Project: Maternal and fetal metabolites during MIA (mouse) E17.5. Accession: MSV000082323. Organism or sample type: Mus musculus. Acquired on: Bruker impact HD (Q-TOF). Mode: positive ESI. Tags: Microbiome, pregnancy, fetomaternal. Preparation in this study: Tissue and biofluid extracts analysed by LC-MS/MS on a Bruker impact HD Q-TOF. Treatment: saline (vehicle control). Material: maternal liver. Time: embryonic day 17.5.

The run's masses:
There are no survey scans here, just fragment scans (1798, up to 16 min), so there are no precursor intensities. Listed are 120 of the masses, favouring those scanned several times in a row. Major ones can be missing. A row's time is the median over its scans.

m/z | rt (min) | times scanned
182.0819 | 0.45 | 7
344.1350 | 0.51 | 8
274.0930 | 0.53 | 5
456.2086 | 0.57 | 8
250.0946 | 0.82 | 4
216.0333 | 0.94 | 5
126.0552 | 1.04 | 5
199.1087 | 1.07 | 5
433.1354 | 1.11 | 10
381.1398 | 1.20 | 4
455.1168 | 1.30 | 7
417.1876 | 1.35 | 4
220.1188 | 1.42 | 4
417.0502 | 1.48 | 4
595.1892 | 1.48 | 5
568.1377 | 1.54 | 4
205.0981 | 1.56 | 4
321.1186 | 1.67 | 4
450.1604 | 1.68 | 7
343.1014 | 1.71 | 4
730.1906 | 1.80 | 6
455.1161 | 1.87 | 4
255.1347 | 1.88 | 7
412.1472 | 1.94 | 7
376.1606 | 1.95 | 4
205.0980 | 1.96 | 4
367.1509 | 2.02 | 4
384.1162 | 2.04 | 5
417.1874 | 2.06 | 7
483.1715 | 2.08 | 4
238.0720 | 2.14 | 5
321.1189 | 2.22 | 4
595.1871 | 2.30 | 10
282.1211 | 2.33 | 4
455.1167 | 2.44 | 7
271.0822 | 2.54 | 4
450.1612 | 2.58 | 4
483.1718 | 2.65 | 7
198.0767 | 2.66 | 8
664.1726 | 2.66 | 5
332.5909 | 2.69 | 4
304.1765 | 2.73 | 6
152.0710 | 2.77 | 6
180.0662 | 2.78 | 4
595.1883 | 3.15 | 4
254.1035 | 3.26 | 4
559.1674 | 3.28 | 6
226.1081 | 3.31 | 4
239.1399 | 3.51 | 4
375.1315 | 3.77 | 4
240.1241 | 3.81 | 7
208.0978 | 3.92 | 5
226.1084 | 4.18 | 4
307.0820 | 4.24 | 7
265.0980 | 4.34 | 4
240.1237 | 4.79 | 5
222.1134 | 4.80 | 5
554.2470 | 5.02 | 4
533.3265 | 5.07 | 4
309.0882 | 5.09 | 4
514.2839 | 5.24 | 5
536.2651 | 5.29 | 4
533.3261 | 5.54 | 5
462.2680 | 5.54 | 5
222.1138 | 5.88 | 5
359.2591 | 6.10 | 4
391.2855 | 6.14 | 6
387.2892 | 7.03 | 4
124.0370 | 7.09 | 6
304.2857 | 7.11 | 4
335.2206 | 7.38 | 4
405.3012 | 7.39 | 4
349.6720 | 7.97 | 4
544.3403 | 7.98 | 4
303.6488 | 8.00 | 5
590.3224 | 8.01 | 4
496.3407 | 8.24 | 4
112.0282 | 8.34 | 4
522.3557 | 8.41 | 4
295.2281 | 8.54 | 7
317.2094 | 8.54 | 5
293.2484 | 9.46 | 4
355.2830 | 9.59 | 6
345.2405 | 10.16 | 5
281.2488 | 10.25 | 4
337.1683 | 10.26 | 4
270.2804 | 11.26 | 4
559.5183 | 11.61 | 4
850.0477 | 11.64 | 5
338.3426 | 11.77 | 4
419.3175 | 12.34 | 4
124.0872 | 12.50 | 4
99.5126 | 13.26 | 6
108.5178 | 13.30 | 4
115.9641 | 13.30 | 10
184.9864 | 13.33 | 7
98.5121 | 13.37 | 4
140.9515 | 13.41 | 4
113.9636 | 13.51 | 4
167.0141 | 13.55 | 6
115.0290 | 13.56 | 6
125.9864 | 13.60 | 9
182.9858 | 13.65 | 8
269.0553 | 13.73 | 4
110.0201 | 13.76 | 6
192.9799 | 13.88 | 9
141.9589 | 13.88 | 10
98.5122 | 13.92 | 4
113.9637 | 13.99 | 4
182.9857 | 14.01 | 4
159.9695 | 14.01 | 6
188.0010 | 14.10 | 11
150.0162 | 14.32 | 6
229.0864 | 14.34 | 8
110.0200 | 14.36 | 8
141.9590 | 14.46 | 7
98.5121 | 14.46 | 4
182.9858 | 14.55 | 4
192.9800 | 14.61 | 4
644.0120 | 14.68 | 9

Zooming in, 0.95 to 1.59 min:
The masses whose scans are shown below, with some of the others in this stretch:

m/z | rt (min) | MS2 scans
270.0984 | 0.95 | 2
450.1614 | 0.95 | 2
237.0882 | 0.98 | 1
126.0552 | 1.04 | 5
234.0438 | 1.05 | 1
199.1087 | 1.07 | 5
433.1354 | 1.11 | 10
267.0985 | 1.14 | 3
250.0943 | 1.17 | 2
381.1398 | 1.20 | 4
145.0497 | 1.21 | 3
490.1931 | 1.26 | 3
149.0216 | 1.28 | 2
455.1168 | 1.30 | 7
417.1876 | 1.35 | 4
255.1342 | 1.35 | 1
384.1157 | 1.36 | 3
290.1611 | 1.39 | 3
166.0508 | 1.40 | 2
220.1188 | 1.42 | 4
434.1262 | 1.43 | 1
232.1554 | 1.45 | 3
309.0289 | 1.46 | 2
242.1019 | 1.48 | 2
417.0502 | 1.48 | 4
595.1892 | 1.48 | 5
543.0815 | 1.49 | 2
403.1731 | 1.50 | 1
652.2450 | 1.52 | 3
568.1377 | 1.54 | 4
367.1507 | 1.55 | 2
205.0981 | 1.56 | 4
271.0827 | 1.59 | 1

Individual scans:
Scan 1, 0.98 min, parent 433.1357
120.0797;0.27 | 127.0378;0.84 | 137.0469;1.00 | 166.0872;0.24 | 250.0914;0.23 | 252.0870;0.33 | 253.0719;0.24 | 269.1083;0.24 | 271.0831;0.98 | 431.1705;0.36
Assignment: Losses from the precursor: C6H10O5 to 271.0831, C6H12O6 to 253.0719. Low-mass fragments fit 166.0872 C9H12NO2+. Tentative formulas, best first: C19H21N4O8+, score 0.10. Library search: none.

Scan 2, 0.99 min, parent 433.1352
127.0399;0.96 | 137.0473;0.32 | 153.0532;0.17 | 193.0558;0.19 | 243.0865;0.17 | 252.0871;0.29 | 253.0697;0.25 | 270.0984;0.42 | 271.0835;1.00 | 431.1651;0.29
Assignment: Losses from the precursor: C6H12O6 to 253.0697. Low-mass fragments fit 127.0399 C6H7O3+. Formula: undetermined. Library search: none.

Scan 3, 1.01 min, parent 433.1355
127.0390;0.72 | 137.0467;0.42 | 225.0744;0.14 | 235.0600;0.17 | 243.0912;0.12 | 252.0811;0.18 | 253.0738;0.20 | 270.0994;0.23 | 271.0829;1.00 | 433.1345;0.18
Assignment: Losses from the precursor: C6H10O5 to 271.0829. Formula: undetermined. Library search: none.

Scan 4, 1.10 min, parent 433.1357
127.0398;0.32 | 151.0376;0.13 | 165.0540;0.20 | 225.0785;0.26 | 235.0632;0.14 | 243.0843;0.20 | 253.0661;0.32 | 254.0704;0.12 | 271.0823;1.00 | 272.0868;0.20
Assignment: Losses from the precursor: C6H10O5 to 271.0823. Low-mass fragments fit 127.0398 C6H7O3+. Formula: undetermined. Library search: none.

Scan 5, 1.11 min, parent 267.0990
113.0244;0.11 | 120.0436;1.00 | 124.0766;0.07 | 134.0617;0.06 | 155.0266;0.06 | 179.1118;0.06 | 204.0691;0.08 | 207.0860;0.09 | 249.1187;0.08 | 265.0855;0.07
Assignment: Tentatively Aminobenzoyl-glutamate, Nc1ccc(C(=O)NC(CCC(=O)O)C(=O)O)cc1 or a related isomer (C12H14N2O5, [M+H]+). Confidence 0.55. Likely class: Carboxylic acids and derivatives. A better scan would help confirm this.
Annotated peaks: 113.0244 = C5H5O3+; 120.0436 = C7H6NO+; 124.0766 = C7H10NO+
Possible structures for C12H14N2O5 [M+H]+ (probability): Aminobenzoyl-glutamate, Nc1ccc(C(=O)NC(CCC(=O)O)C(=O)O)cc1 (24%); none of these (76%)

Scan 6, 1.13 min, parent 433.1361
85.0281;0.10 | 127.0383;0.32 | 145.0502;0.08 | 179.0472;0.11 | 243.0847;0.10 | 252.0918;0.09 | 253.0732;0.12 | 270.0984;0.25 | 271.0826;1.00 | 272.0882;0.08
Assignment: Losses from the precursor: C6H10O5 to 271.0826, C6H12O6 to 253.0732. Low-mass fragments fit 85.0281 C4H5O2+. Formula: undetermined. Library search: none.

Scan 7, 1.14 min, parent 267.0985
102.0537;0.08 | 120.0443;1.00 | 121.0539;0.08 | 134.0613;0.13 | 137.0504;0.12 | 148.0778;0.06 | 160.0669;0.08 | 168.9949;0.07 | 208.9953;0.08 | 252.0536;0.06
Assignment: Tentatively Aminobenzoyl-glutamate, Nc1ccc(C(=O)NC(CCC(=O)O)C(=O)O)cc1 or a related isomer (C12H14N2O5, [M+H]+). Confidence 0.60. Likely class: Carboxylic acids and derivatives.
Annotated peaks: 120.0443 = C7H6NO+
Possible structures for C12H14N2O5 [M+H]+ (probability): Aminobenzoyl-glutamate, Nc1ccc(C(=O)NC(CCC(=O)O)C(=O)O)cc1 (39%); none of these (61%)

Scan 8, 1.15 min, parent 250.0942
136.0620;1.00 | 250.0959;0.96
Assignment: Formula: undetermined. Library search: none.

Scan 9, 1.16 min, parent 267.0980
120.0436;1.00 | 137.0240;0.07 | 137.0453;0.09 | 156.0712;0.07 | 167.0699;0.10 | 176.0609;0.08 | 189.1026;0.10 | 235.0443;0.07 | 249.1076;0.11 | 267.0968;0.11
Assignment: Tentative composition C12H15N2O5+.

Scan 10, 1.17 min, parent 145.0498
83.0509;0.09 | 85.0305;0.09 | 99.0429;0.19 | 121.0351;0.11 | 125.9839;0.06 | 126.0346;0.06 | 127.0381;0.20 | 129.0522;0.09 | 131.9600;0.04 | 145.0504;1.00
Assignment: Ion formula C6H9O4+; adduct and structure open.

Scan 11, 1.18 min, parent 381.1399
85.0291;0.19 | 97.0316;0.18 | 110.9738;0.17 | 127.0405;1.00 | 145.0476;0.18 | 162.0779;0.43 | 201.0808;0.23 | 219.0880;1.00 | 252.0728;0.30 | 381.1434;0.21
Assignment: Tentative composition C15H25O11+. Some main peaks are unassigned, so the spectrum may be mixed.

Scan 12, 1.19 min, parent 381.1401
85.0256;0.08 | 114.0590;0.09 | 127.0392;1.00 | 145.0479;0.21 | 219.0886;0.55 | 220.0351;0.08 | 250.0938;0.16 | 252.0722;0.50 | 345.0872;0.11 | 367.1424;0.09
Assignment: Tentative composition C15H25O11+. A better scan would help confirm this. Some main peaks are unassigned, so the spectrum may be mixed.

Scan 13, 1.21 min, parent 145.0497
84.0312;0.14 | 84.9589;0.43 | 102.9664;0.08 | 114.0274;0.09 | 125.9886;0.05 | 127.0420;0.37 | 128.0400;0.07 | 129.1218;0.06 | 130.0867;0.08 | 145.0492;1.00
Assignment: Tentative composition C6H9O4+.

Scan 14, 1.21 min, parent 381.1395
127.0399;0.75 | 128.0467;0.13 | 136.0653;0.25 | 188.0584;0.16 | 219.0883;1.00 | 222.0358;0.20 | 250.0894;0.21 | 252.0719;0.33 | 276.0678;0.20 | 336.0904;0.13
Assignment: Tentative composition C15H25O11+. A better scan would help confirm this.

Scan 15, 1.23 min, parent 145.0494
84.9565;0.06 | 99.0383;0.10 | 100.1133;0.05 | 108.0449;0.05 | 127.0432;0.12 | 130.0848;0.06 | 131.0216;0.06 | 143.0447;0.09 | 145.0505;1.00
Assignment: Tentative composition C6H9O4+. A better scan would help confirm this.

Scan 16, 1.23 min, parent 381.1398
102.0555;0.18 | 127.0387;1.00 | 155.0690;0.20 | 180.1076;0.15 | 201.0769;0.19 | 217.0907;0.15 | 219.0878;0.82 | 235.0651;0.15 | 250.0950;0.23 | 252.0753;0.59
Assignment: Tentative composition C15H25O11+. A better scan would help confirm this. Some main peaks are unassigned, so the spectrum may be mixed.

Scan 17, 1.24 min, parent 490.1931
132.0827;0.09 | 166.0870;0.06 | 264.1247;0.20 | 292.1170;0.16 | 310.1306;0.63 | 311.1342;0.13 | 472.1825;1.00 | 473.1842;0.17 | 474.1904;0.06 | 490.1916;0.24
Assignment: C21H32NO12+; most likely C21H31NO12 as [M+H]+. No structure assigned. Confidence 0.98.
Annotated peaks: 166.0870 = C9H12NO2+; 264.1247 = C14H18NO4+; 292.1170 = C15H18NO5+; 310.1306 = C15H20NO6+; 472.1825 = C21H30NO11+ (H2O lost); 490.1916 = C21H32NO12+ (precursor)

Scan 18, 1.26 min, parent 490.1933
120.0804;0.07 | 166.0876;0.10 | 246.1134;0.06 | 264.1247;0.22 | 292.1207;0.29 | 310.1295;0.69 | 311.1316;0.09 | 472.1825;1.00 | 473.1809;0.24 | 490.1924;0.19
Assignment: C21H32NO12+; most likely C21H31NO12 as [M+H]+. No structure assigned. Confidence 0.97.
Annotated peaks: 120.0804 = C8H10N+; 246.1134 = C14H16NO3+; 264.1247 = C14H18NO4+; 310.1295 = C15H20NO6+; 472.1825 = C21H30NO11+ (H2O lost); 490.1924 = C21H32NO12+ (precursor)

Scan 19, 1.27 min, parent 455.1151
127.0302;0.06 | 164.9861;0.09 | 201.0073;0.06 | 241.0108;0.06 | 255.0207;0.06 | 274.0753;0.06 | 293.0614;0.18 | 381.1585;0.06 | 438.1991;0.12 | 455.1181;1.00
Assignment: Tentative composition C18H24NaO12+. A better scan would help confirm this.

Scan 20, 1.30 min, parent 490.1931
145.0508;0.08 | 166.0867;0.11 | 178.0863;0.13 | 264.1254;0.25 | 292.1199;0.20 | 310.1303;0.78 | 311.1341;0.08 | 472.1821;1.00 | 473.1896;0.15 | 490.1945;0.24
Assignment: C21H32NO12+; most likely C21H31NO12 as [M+H]+. No structure assigned. Confidence 0.98.
Annotated peaks: 166.0867 = C9H12NO2+; 178.0863 = C10H12NO2+; 292.1199 = C15H18NO5+; 310.1303 = C15H20NO6+; 472.1821 = C21H30NO11+ (H2O lost); 473.1896 = C21H31NO11+•; 490.1945 = C21H32NO12+ (precursor)

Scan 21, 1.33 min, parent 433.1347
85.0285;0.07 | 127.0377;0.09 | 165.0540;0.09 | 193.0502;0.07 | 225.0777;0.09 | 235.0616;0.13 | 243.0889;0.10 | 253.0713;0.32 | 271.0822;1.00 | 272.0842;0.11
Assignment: C18H25O12+; most likely C18H24O12 as [M+H]+. No structure assigned. Confidence 0.75.
Annotated peaks: 85.0285 = C4H5O2+; 165.0540 = C9H9O3+; 193.0502 = C10H9O4+; 235.0616 = C12H11O5+; 253.0713 = C12H13O6+; 271.0822 = C12H15O7+

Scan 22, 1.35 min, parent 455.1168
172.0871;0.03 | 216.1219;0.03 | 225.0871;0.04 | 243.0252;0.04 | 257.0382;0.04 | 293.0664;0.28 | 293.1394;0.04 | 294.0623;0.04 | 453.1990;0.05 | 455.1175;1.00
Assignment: Ion formula C18H24NaO12+; adduct and structure open. This ion alone may not settle the call. Confidence 0.93.
Annotated peaks: 172.0871 = C10H13NaO+•; 293.0664 = C14H13O7+; 293.1394 = C16H21O5+; 455.1175 = C18H24NaO12+ (precursor)

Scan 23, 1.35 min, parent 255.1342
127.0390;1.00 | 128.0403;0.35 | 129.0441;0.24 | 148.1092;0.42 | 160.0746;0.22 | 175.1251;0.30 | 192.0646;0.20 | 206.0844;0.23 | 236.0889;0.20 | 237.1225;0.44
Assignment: Tentative composition C12H19N2O4+.

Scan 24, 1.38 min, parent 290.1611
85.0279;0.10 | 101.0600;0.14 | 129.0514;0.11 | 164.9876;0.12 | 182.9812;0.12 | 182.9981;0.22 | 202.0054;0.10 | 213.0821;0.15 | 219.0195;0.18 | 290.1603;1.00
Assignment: [M+H]+ of CAR 6:1;O2, C13H23NO6 (rule-based lipid annotation). Only the carbons, unsaturation and extra oxygens of the chain are known.
Annotated peaks: 85.0279 = C4H5O2+; 101.0600 = C5H9O2+; 290.1603 = C13H24NO6+ (precursor)

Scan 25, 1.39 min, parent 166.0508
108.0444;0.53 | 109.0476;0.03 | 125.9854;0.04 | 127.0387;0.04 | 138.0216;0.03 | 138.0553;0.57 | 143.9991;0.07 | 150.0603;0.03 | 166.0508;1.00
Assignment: Tentative composition C8H8NO3+. The call may need more than this one scan. Confidence 0.73.
Annotated peaks: 108.0444 = C6H6NO+ (C2H2O2 lost); 127.0387 = C6H7O3+ (C2HN lost); 138.0553 = C7H8NO2+ (CO lost); 166.0508 = C8H8NO3+ (precursor)

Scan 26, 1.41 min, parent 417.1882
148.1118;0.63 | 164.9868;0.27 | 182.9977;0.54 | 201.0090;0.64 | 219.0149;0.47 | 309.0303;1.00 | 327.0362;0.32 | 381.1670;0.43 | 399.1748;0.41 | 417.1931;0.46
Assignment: Losses from the precursor: 2 H2O to 381.1670. Low-mass fragments fit 148.1118 C10H14N+. Formula: undetermined. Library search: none.

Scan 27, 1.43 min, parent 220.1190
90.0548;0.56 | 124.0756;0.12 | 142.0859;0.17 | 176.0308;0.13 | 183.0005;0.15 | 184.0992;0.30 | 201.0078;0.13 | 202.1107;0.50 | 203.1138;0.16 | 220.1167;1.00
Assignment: Low-mass fragments fit 90.0548 C3H8NO2+. Formula: undetermined. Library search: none.

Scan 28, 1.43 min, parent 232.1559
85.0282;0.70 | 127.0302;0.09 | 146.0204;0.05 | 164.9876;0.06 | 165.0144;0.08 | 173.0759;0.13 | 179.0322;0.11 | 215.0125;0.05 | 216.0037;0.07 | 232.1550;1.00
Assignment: Tentative composition C11H22NO4+. Confidence 0.56.
Annotated peaks: 85.0282 = C4H5O2+; 232.1550 = C11H22NO4+ (precursor)

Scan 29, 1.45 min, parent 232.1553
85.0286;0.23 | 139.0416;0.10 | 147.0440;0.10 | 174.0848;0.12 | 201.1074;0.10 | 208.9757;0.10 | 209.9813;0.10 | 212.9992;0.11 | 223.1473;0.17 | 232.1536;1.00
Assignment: Ion formula C11H22NO4+; adduct and structure open. A better scan would help confirm this.

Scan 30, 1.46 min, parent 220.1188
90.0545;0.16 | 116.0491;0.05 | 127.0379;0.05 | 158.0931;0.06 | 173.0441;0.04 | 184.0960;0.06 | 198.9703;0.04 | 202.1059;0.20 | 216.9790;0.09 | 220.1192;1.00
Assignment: Ion formula C9H18NO5+; adduct and structure open.

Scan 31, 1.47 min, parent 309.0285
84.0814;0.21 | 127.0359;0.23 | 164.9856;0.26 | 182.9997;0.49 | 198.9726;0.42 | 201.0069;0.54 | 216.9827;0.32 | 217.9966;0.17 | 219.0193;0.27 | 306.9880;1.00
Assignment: Low-mass fragments fit 84.0814 C5H10N+. Commonly read as 84.0814 (lysine or pipecolate immonium), though other structures fit. Formula: undetermined. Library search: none.

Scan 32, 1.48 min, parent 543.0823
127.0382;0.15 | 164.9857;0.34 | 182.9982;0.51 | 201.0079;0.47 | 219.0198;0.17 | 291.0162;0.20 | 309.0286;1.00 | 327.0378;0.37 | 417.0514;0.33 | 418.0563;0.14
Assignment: Formula: undetermined. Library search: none.

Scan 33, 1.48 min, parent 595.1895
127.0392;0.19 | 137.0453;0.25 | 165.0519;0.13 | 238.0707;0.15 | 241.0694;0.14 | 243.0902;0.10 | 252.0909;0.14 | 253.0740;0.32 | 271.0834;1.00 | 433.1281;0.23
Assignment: Losses from the precursor: C12H20O10 to 271.0834. Low-mass fragments fit 127.0392 C6H7O3+. Formula: undetermined. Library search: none.

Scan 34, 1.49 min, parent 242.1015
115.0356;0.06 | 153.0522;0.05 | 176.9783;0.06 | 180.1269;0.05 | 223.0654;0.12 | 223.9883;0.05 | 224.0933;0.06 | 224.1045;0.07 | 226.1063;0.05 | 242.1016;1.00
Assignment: Ion formula C9H17NNaO5+; adduct and structure open. This ion alone may not settle the call.

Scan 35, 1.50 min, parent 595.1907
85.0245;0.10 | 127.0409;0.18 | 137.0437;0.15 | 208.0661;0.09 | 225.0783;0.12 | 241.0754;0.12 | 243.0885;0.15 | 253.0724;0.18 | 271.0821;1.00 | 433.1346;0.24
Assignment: Losses from the precursor: C12H20O10 to 271.0821. Formula: undetermined. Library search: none.

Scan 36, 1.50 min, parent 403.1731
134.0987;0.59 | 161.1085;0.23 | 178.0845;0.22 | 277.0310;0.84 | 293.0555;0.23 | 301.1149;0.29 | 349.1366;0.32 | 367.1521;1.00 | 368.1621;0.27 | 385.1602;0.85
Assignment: Losses from the precursor: 2 H2O to 367.1521. Tentative formulas, best first: C17H27N2O9+, score 0.20. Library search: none.

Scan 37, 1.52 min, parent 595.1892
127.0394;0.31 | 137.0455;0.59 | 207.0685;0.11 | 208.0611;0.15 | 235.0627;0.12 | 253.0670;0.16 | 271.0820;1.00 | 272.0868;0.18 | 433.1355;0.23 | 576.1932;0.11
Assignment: Losses from the precursor: C6H10O5 to 433.1355, C12H20O10 to 271.0820. Low-mass fragments fit 127.0394 C6H7O3+. Formula: undetermined. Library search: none.

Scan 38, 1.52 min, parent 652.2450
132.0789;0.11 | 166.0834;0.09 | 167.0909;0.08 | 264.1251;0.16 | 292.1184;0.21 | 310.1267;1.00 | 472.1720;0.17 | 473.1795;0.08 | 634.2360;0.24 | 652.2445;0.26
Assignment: Tentative composition C27H42NO17+. Confidence 0.58.
Annotated peaks: 167.0909 = C6H15O5+; 292.1184 = C15H18NO5+; 472.1720 = C25H28O9+•; 473.1795 = C25H29O9+; 634.2360 = C27H40NO16+ (H2O lost); 652.2445 = C27H42NO17+ (precursor)

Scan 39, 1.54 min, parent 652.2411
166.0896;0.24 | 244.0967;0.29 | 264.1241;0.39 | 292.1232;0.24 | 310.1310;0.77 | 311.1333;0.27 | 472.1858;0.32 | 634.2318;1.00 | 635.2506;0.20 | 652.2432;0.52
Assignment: Losses from the precursor: H2O to 634.2318. Tentative formulas, best first: C31H42NO12S+, score 0.12. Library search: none.

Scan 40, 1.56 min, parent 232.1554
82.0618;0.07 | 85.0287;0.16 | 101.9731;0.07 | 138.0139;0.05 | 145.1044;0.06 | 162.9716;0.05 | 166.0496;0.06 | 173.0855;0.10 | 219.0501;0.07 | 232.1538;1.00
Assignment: Tentative composition C11H22NO4+.

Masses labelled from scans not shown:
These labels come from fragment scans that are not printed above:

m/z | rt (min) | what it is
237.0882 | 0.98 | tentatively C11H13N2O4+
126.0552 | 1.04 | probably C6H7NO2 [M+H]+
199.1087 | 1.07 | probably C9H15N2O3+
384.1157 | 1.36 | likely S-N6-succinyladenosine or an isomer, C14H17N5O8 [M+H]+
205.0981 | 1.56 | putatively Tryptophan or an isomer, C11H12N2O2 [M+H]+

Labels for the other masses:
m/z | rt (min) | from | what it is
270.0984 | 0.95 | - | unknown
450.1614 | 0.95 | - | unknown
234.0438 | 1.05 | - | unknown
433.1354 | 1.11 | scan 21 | probably C18H24O12 [M+H]+
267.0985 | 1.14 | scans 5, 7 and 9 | tentatively Aminobenzoyl-glutamate or an isomer, C12H14N2O5 [M+H]+
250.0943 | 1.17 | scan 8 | unknown
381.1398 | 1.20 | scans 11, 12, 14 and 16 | tentatively C15H25O11+ (the spectrum may be mixed)
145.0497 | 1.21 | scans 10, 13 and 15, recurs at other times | probably C6H9O4+ (perhaps background, or a peak's tail)
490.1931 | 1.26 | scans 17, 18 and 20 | probably C21H31NO12 [M+H]+
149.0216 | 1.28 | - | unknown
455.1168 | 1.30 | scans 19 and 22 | tentatively C18H24NaO12+
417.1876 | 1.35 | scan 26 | unknown
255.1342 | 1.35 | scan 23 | tentatively C12H19N2O4+
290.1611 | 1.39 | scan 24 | CAR 6:1;O2, C13H23NO6 [M+H]+
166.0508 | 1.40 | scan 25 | tentatively C8H8NO3+
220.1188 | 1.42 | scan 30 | probably C9H18NO5+
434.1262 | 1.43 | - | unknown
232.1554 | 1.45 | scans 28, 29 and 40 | tentatively C11H22NO4+
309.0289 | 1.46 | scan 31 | unknown
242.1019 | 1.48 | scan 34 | probably C9H17NNaO5+
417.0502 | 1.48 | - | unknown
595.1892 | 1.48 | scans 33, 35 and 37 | unknown
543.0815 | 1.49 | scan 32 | unknown
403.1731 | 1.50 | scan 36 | unknown
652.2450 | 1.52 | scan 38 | tentatively C27H42NO17+
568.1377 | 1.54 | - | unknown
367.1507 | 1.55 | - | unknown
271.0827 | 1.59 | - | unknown